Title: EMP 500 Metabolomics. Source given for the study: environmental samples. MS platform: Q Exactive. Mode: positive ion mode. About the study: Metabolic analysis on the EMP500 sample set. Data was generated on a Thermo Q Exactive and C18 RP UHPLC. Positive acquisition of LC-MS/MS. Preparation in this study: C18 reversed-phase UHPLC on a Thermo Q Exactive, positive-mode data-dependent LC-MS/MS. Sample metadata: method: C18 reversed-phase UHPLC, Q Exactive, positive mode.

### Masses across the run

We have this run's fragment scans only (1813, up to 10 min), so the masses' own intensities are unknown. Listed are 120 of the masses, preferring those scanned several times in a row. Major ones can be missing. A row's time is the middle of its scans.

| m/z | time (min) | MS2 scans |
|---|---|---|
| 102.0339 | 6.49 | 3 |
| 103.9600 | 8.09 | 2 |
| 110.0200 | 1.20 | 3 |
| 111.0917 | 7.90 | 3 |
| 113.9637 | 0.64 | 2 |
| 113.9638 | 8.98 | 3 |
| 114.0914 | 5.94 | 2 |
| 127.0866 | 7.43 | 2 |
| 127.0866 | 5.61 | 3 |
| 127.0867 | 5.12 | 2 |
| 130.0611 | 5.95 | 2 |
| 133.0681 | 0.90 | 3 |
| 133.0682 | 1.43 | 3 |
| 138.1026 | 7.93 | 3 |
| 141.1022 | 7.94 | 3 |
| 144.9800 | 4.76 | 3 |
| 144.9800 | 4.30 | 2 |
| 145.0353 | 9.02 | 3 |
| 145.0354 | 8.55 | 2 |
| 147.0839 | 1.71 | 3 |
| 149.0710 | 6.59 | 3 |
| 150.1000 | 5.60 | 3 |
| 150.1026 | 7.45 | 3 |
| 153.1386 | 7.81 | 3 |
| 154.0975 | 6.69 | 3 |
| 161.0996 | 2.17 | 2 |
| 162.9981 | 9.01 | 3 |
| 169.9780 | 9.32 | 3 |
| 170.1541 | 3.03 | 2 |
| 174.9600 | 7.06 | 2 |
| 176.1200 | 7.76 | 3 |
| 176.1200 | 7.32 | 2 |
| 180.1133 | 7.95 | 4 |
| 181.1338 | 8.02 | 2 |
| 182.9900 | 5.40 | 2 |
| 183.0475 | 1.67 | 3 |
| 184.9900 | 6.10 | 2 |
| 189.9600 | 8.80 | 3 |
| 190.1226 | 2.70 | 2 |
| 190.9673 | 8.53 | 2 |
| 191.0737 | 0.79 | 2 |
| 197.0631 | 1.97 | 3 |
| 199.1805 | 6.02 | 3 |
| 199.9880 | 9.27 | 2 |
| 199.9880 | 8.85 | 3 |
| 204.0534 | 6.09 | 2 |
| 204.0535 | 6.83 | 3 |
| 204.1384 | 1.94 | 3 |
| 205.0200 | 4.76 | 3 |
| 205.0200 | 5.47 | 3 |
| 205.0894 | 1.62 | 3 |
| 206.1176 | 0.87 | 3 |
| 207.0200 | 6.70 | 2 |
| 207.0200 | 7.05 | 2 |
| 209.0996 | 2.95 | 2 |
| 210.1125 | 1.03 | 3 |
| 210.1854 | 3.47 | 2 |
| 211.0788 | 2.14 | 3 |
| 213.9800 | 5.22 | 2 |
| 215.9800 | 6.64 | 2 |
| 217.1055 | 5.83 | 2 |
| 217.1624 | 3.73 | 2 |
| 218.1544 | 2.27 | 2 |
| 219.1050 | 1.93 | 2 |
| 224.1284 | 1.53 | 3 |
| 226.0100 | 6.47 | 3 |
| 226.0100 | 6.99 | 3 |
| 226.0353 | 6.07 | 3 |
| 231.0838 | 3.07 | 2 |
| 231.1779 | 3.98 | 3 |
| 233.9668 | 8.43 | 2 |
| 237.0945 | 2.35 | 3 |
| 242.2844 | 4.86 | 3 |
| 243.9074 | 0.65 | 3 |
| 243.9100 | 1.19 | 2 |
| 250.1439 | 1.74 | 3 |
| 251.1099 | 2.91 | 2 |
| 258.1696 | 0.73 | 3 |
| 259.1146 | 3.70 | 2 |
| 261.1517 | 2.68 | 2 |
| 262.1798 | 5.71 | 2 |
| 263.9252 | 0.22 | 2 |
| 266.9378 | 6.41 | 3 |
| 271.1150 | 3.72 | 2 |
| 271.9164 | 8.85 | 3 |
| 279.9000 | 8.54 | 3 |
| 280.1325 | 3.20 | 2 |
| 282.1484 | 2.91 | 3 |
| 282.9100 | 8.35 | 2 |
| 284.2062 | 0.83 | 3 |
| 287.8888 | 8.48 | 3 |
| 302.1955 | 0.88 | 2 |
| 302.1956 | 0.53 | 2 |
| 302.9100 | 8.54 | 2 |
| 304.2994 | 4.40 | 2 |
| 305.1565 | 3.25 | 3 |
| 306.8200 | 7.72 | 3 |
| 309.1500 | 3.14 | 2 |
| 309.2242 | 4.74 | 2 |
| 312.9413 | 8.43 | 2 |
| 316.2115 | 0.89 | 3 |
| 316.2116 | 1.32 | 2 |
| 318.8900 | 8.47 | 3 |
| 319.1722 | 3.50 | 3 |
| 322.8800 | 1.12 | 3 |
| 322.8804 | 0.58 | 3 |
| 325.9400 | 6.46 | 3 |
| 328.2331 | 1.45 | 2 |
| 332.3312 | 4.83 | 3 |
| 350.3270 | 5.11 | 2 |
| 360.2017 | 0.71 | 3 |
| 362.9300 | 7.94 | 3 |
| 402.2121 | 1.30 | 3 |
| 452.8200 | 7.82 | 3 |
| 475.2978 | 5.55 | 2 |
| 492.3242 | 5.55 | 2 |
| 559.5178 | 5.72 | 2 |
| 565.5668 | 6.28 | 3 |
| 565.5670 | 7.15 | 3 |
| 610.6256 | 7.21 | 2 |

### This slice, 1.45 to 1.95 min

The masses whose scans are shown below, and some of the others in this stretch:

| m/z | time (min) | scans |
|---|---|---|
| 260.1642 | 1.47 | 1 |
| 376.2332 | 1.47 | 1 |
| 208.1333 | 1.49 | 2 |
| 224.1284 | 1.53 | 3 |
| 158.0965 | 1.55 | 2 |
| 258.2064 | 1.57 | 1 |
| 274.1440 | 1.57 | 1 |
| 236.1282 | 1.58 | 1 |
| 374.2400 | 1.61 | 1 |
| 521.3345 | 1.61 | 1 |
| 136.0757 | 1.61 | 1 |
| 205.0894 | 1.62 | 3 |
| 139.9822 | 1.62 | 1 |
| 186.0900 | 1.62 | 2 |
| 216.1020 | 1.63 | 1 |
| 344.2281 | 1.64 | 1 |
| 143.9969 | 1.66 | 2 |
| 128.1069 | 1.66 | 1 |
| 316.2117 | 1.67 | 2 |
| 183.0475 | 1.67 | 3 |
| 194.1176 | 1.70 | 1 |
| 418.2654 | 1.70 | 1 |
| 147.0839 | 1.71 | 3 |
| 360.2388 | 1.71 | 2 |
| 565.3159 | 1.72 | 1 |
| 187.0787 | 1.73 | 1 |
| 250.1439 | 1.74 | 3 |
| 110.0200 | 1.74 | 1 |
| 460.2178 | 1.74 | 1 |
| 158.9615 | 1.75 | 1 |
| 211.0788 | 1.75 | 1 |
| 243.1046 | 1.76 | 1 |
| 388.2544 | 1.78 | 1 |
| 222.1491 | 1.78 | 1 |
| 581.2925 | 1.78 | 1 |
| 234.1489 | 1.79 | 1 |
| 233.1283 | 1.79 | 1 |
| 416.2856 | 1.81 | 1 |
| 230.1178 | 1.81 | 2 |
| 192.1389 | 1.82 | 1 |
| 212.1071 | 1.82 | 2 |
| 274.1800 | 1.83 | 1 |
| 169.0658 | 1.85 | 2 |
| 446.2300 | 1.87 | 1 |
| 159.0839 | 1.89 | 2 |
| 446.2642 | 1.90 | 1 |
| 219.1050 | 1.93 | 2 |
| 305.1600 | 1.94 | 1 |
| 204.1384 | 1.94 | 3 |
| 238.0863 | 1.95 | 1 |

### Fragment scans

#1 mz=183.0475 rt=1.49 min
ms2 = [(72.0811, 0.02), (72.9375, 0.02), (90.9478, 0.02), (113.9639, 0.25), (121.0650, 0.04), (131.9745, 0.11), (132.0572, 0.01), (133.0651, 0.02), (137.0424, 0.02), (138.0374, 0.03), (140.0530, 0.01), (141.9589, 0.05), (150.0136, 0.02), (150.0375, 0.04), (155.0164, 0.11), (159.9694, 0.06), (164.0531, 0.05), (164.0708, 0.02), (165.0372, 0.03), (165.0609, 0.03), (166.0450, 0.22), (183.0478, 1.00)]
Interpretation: The ion is C9H11O2S+. A better scan would help confirm this.

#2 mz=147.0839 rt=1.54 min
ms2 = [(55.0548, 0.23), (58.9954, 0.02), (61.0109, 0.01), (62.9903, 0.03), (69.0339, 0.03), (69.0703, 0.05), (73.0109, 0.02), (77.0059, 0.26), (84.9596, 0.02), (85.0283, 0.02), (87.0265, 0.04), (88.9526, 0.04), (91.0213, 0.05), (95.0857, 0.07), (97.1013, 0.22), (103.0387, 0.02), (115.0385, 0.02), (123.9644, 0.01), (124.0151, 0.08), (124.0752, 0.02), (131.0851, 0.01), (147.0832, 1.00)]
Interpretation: Ion C7H15OS+, likely [M+H]+ of C7H14OS; structure open. (p = 0.84).
Fragment ions: 147.0832: C7H15OS+ precursor | 97.1013: C7H13+ | 95.0857: C7H11+ | 91.0213: C3H7OS+ | 87.0265: C4H7S+ | 77.0059: C2H5OS+ | 73.0109: C3H5S+ | 69.0703: C5H9+ | 69.0339: C4H5O+ | 62.9903: CH3OS+ | 61.0109: C2H5S+ | 58.9954: C2H3S+ | 55.0548: C4H7+

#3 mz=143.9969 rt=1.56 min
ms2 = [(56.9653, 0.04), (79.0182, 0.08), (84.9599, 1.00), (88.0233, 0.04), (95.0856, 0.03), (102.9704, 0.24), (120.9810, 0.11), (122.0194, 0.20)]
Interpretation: Reads as inorganic or metal-containing ion. (p = 0.80)

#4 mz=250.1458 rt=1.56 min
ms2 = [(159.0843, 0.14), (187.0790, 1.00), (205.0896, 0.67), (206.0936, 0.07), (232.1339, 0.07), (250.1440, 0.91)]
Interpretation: Ion formula probably C14H20NO3+. Some main peaks are unassigned, so the spectrum may be mixed.

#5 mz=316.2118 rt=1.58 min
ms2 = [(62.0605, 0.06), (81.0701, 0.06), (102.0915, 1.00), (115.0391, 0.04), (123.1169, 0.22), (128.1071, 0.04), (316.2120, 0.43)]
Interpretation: Ion C16H30NO5+, likely [M+H]+ of C16H29NO5; structure open. (p = 0.92). Likely class: Fatty Acyls.
Possible structures for C16H29NO5 [M+H]+ (probability): COC(=O)CCC(=O)OCCN1C(C)(C)CC(O)CC1(C)C 11% | CC1(C)CC(OC(=O)CCCC(=O)O)CC(C)(C)N1CCO (in silico) 3% | COC(=O)CCC(=O)OC1CC(C)(C)N(CCO)C(C)(C)C1 (in silico) 3% | other 83%
Fragment ions: 316.2120: C16H30NO5+ precursor | 123.1169: C9H15+ | 102.0915: C5H12NO+ | 81.0701: C6H9+ | 62.0605: C2H8NO+

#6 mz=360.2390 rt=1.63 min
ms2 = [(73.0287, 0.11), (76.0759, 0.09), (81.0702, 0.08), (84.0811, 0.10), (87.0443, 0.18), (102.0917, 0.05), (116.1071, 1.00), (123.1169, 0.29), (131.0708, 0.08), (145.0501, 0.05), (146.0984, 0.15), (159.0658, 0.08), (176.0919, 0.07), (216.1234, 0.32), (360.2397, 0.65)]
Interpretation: Ion C18H34NO6+, likely [M+H]+ of C18H33NO6; structure open. (p = 0.92).
Fragment ions: 360.2397: C18H34NO6+ precursor | 216.1234: C10H18NO4+ | 176.0919: C7H14NO4+ | 159.0658: C7H11O4+ | 145.0501: C6H9O4+ | 131.0708: C6H11O3+ | 123.1169: C9H15+ | 116.1071: C6H14NO+ | 102.0917: C5H12NO+ | 87.0443: C4H7O2+ | 84.0811: C5H10N+ | 81.0702: C6H9+ | 76.0759: C3H10NO+ | 73.0287: C3H5O2+

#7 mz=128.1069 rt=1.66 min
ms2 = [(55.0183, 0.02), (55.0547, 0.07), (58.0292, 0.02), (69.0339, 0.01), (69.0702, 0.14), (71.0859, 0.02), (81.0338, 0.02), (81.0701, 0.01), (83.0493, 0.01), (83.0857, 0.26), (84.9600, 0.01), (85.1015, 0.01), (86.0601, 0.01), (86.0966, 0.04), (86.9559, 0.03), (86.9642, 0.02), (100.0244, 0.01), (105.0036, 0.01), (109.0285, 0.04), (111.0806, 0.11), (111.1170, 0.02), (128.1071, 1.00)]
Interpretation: The ion is C7H14NO+. (p = 1.00).
Fragment ions: 128.1071: C7H14NO+ precursor | 111.0806: C7H11O+ | 86.0966: C5H12N+ | 86.0601: C4H8NO+ | 85.1015: C6H13+ | 83.0857: C6H11+ | 83.0493: C5H7O+ | 81.0701: C6H9+ | 71.0859: C5H11+ | 69.0702: C5H9+ | 69.0339: C4H5O+ | 58.0292: C2H4NO+ | 55.0547: C4H7+ | 55.0183: C3H3O+

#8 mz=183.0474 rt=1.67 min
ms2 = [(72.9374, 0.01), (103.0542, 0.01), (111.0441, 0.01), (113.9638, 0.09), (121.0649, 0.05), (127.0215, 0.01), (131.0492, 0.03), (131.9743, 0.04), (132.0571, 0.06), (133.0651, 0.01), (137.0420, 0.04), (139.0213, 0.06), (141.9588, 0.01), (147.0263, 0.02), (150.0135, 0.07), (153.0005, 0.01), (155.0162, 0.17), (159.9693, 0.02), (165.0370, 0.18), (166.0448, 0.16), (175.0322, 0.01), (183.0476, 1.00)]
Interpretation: The ion is C9H11O2S+. (p = 0.93).
Fragment ions: 183.0476: C9H11O2S+ precursor | 166.0448: C9H10OS+• | 165.0370: C9H9OS+ | 155.0162: C7H7O2S+ | 153.0005: C7H5O2S+ | 150.0135: C8H6OS+• | 147.0263: C9H7S+ | 139.0213: C7H7OS+ | 137.0420: C8H9S+ | 133.0651: C9H9O+ | 132.0571: C9H8O+• | 131.0492: C9H7O+ | 127.0215: C6H7OS+ | 121.0649: C8H9O+ | 111.0441: C6H7O2+ | 103.0542: C8H7+

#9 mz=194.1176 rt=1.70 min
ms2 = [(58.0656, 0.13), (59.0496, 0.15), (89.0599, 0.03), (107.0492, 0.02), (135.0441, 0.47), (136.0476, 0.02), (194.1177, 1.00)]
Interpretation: The ion is C11H16NO2+. (p = 1.00).
Fragment ions: 194.1177: C11H16NO2+ precursor | 135.0441: C8H7O2+ | 107.0492: C7H7O+ | 59.0496: C3H7O+ | 58.0656: C3H8N+

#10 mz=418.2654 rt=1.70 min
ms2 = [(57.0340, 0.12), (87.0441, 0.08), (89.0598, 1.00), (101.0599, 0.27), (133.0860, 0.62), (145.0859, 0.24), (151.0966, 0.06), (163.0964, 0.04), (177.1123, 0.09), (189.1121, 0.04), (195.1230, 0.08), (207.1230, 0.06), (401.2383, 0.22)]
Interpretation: Ion C17H40NO10+, likely [M+NH4]+ of C17H36O10; structure open. (p = 1.00). Likely class: Glycerolipids.
Possible structures for C17H36O10 [M+NH4]+ (probability): OCCOCCOCCOCCOCCOCC(O)COCCOCCO (in silico) 8% | OCCOCCOCCOCCOCC(O)COCCOCCOCCO (in silico) 7% | other 85%
Fragment ions: 401.2383: C17H37O10+ | 207.1230: C9H19O5+ | 195.1230: C8H19O5+ | 189.1121: C9H17O4+ | 177.1123: C8H17O4+ | 163.0964: C7H15O4+ | 151.0966: C6H15O4+ | 145.0859: C7H13O3+ | 133.0860: C6H13O3+ | 101.0599: C5H9O2+ | 89.0598: C4H9O2+ | 87.0441: C4H7O2+ | 57.0340: C3H5O+

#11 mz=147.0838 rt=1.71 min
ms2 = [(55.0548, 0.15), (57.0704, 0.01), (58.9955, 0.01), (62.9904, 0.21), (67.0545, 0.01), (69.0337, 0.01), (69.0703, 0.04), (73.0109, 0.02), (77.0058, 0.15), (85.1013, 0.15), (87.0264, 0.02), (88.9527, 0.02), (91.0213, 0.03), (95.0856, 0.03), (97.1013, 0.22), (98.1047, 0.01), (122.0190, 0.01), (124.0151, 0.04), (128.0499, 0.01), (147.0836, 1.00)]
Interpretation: Ion C7H15OS+, likely [M+H]+ of C7H14OS; structure open. (p = 0.85).
Fragment ions: 147.0836: C7H15OS+ precursor | 97.1013: C7H13+ | 95.0856: C7H11+ | 91.0213: C3H7OS+ | 87.0264: C4H7S+ | 85.1013: C6H13+ | 77.0058: C2H5OS+ | 73.0109: C3H5S+ | 69.0703: C5H9+ | 69.0337: C4H5O+ | 62.9904: CH3OS+ | 58.9955: C2H3S+ | 57.0704: C4H9+ | 55.0548: C4H7+

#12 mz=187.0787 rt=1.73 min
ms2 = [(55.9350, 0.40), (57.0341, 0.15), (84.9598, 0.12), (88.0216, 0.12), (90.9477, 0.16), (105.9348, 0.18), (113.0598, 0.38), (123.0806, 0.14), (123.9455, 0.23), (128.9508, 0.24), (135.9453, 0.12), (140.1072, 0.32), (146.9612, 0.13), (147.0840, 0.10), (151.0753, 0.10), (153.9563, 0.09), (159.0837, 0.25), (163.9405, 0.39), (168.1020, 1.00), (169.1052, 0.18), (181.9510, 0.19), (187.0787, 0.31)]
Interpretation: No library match. No confident formula. Mass differences fit CO to 159.0837. Fragments with one fitting formula: 123.0806 C8H11O+, 57.0341 C3H5O+.

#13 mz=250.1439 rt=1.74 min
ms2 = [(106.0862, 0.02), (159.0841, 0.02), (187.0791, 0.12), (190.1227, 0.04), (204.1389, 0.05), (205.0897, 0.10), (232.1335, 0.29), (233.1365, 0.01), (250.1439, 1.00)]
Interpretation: The ion is C14H20NO3+. (p = 0.97).
Fragment ions: 250.1439: C14H20NO3+ precursor | 232.1335: C14H18NO2+ | 204.1389: C13H18NO+ | 190.1227: C12H16NO+ | 106.0862: C4H12NO2+

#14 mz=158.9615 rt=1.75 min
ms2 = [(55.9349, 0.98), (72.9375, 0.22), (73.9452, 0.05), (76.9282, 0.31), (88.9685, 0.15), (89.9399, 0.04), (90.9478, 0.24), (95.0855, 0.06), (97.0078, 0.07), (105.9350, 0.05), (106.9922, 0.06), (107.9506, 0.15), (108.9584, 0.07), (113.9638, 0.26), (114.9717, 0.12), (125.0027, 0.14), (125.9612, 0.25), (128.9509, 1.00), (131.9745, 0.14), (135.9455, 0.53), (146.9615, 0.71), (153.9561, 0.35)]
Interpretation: Reads as salt cluster ion. (p = 0.80)

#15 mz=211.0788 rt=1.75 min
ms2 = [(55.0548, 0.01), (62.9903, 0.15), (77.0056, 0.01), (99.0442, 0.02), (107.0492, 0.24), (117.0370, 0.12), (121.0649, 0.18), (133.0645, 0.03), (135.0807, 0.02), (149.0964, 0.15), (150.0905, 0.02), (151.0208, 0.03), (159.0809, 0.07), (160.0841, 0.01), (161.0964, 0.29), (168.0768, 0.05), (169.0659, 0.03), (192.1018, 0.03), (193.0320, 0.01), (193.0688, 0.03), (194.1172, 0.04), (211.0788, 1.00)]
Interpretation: Ion formula probably C11H15O2S+. (p = 0.82).
Fragment ions: 211.0788: C11H15O2S+ precursor | 193.0688: C11H13OS+ | 161.0964: C11H13O+ | 159.0809: C11H11O+ | 151.0208: C8H7OS+ | 149.0964: C10H13O+ | 135.0807: C9H11O+ | 133.0645: C9H9O+ | 121.0649: C8H9O+ | 117.0370: C5H9OS+ | 107.0492: C7H7O+ | 99.0442: C5H7O2+ | 77.0056: C2H5OS+ | 62.9903: CH3OS+ | 55.0548: C4H7+

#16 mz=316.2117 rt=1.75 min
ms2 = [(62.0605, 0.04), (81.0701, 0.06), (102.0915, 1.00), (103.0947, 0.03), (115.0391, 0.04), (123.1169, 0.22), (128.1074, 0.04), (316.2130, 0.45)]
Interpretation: Ion C16H30NO5+, likely [M+H]+ of C16H29NO5; structure open. (p = 0.92). Likely class: Fatty Acyls.
Possible structures for C16H29NO5 [M+H]+ (probability): COC(=O)CCC(=O)OCCN1C(C)(C)CC(O)CC1(C)C 11% | CC1(C)CC(OC(=O)CCCC(=O)O)CC(C)(C)N1CCO (in silico) 3% | COC(=O)CCC(=O)OC1CC(C)(C)N(CCO)C(C)(C)C1 (in silico) 3% | other 83%
Fragment ions: 316.2130: C16H30NO5+ precursor | 123.1169: C9H15+ | 115.0391: C5H7O3+ | 102.0915: C5H12NO+ | 81.0701: C6H9+ | 62.0605: C2H8NO+

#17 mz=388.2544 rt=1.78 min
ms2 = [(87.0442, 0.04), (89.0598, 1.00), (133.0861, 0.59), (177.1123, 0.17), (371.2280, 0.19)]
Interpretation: [M+NH4]+ of C16H34O9: Octaethylene glycol, OCCOCCOCCOCCOCCOCCOCCOCCO. (p = 0.90). Likely class: Organooxygen compounds.
Possible structures for C16H34O9 [M+NH4]+ (probability): Octaethylene glycol, OCCOCCOCCOCCOCCOCCOCCOCCO 90% | other 10%
Fragment ions: 371.2280: C16H35O9+ | 177.1123: C8H17O4+ from *CCOCCOCCOCCO | 133.0861: C6H13O3+ from *CCOCCOCCO | 89.0598: C4H9O2+ from *CCOCCO

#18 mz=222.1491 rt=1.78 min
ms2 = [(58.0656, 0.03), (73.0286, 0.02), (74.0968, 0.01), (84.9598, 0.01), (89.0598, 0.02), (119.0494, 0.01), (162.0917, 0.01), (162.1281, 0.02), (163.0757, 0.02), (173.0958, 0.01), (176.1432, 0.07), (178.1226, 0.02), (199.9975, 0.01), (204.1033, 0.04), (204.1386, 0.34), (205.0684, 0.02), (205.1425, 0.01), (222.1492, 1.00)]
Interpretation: The ion is C13H20NO2+. (p = 0.99).
Fragment ions: 222.1492: C13H20NO2+ precursor | 204.1386: C13H18NO+ | 178.1226: C11H16NO+ | 176.1432: C12H18N+ | 163.0757: C10H11O2+ | 162.1281: C11H16N+ | 73.0286: C3H5O2+ | 58.0656: C3H8N+

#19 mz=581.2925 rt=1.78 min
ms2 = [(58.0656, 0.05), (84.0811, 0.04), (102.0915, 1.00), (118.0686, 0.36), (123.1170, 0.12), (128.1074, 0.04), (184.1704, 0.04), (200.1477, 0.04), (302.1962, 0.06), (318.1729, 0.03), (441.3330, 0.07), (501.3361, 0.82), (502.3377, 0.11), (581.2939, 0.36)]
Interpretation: Ion formula probably C24H42N6NaO9+. Another ion of the same compound would help confirm this.

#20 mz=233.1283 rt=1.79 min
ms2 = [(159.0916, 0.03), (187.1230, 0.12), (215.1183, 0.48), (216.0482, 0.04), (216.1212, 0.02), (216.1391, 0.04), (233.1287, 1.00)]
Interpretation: The ion is C13H17N2O2+. (p = 1.00).
Fragment ions: 233.1287: C13H17N2O2+ precursor | 215.1183: C13H15N2O+ | 187.1230: C12H15N2+ | 159.0916: C10H11N2+

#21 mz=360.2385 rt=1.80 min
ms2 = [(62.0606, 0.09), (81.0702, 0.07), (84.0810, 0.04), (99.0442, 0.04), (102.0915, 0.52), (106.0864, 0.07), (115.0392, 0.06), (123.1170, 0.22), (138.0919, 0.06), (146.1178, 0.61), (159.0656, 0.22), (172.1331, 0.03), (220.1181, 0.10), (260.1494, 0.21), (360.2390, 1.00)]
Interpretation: Ion C18H34NO6+, likely [M+H]+ of C18H33NO6; structure open. (p = 0.98).
Possible structures for C18H33NO6 [M+H]+ (probability): COC(=O)CCC(=O)OC1CC(C)(C)N(OCC(C)(C)O)C(C)(C)C1 4% | CC(C)(O)CON1C(C)(C)CC(OC(=O)CCCC(=O)O)CC1(C)C 3% | CC1(C)CC(O)CC(C)(C)N1CCOCCOC(=O)CCCC(=O)O (in silico) 3% | other 90%
Fragment ions: 360.2390: C18H34NO6+ precursor | 260.1494: C12H22NO5+ | 220.1181: C9H18NO5+ | 172.1331: C9H18NO2+ | 159.0656: C7H11O4+ | 146.1178: C7H16NO2+ | 138.0919: C8H12NO+ | 123.1170: C9H15+ | 115.0392: C5H7O3+ | 106.0864: C4H12NO2+ | 102.0915: C5H12NO+ | 99.0442: C5H7O2+ | 84.0810: C5H10N+ | 81.0702: C6H9+ | 62.0606: C2H8NO+

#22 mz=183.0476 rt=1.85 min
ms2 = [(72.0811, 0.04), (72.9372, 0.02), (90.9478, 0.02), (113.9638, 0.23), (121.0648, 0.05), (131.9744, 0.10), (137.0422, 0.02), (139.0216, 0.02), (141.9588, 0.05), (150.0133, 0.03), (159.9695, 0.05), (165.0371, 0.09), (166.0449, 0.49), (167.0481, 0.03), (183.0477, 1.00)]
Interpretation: Ion C9H11O2S+, likely [M+H]+ of C9H10O2S; structure open. A better scan would help confirm this. (p = 0.80).
Fragment ions: 183.0477: C9H11O2S+ precursor | 166.0449: C9H10OS+• | 165.0371: C9H9OS+ | 121.0648: C8H9O+

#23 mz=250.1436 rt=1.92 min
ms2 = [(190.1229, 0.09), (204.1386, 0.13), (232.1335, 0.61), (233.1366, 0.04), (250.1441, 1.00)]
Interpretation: The ion is C14H20NO3+. (p = 1.00).
Fragment ions: 250.1441: C14H20NO3+ precursor | 232.1335: C14H18NO2+ | 204.1386: C13H18NO+ | 190.1229: C12H16NO+

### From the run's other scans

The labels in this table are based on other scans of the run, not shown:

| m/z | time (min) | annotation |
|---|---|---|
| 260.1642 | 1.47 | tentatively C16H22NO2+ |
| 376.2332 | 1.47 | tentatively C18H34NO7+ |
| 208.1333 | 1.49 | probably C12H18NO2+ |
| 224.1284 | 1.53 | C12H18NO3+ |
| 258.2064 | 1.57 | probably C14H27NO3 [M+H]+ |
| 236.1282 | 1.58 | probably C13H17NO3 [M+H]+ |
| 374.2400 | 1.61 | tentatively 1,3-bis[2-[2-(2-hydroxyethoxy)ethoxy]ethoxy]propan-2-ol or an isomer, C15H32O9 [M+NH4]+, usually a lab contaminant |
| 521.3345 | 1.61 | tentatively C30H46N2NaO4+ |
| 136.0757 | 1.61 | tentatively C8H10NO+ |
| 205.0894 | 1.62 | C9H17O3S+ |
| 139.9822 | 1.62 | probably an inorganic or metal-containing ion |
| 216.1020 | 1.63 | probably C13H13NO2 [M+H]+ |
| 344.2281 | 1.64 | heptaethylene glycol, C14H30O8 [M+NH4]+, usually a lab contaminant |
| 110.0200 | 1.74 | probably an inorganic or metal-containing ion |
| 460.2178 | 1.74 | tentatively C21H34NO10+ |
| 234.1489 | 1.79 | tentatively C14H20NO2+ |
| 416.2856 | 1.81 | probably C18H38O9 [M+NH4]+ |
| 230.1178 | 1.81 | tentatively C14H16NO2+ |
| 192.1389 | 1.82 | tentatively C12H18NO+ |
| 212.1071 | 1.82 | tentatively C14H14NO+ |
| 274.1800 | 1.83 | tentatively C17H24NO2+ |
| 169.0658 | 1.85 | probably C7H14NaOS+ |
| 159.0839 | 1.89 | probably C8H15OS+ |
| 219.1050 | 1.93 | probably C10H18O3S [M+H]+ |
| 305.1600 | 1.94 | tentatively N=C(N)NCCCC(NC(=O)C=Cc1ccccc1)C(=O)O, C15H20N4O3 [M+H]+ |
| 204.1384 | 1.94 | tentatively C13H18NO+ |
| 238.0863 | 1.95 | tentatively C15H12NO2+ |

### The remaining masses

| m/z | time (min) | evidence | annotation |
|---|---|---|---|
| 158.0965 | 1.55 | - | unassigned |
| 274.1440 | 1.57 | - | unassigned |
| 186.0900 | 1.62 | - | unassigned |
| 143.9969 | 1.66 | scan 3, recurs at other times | probably an inorganic or metal-containing ion (perhaps background, or a peak's tail) |
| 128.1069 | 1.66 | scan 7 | C7H14NO+ |
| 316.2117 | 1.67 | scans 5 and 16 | probably C16H29NO5 [M+H]+ |
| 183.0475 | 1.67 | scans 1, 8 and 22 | probably C9H10O2S [M+H]+ |
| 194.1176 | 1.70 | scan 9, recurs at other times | C11H16NO2+ (perhaps background, or a peak's tail) |
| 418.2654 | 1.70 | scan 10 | probably C17H36O10 [M+NH4]+ |
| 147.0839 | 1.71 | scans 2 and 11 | probably C7H14OS [M+H]+ |
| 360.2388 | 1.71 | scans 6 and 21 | probably C18H33NO6 [M+H]+ |
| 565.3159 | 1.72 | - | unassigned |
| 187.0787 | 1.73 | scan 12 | unassigned |
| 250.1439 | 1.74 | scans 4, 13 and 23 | tentatively C14H20NO3+ (the spectrum may be mixed) |
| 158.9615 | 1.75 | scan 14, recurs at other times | probably a salt cluster ion (perhaps background, or a peak's tail) |
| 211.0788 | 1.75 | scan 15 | tentatively C11H15O2S+ |
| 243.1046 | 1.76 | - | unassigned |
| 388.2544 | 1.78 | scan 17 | Octaethylene glycol, C16H34O9 [M+NH4]+, usually a lab contaminant |
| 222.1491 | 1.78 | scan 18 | C13H20NO2+ |
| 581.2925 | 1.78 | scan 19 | tentatively C24H42N6NaO9+ |
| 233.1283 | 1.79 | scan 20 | C13H17N2O2+ |
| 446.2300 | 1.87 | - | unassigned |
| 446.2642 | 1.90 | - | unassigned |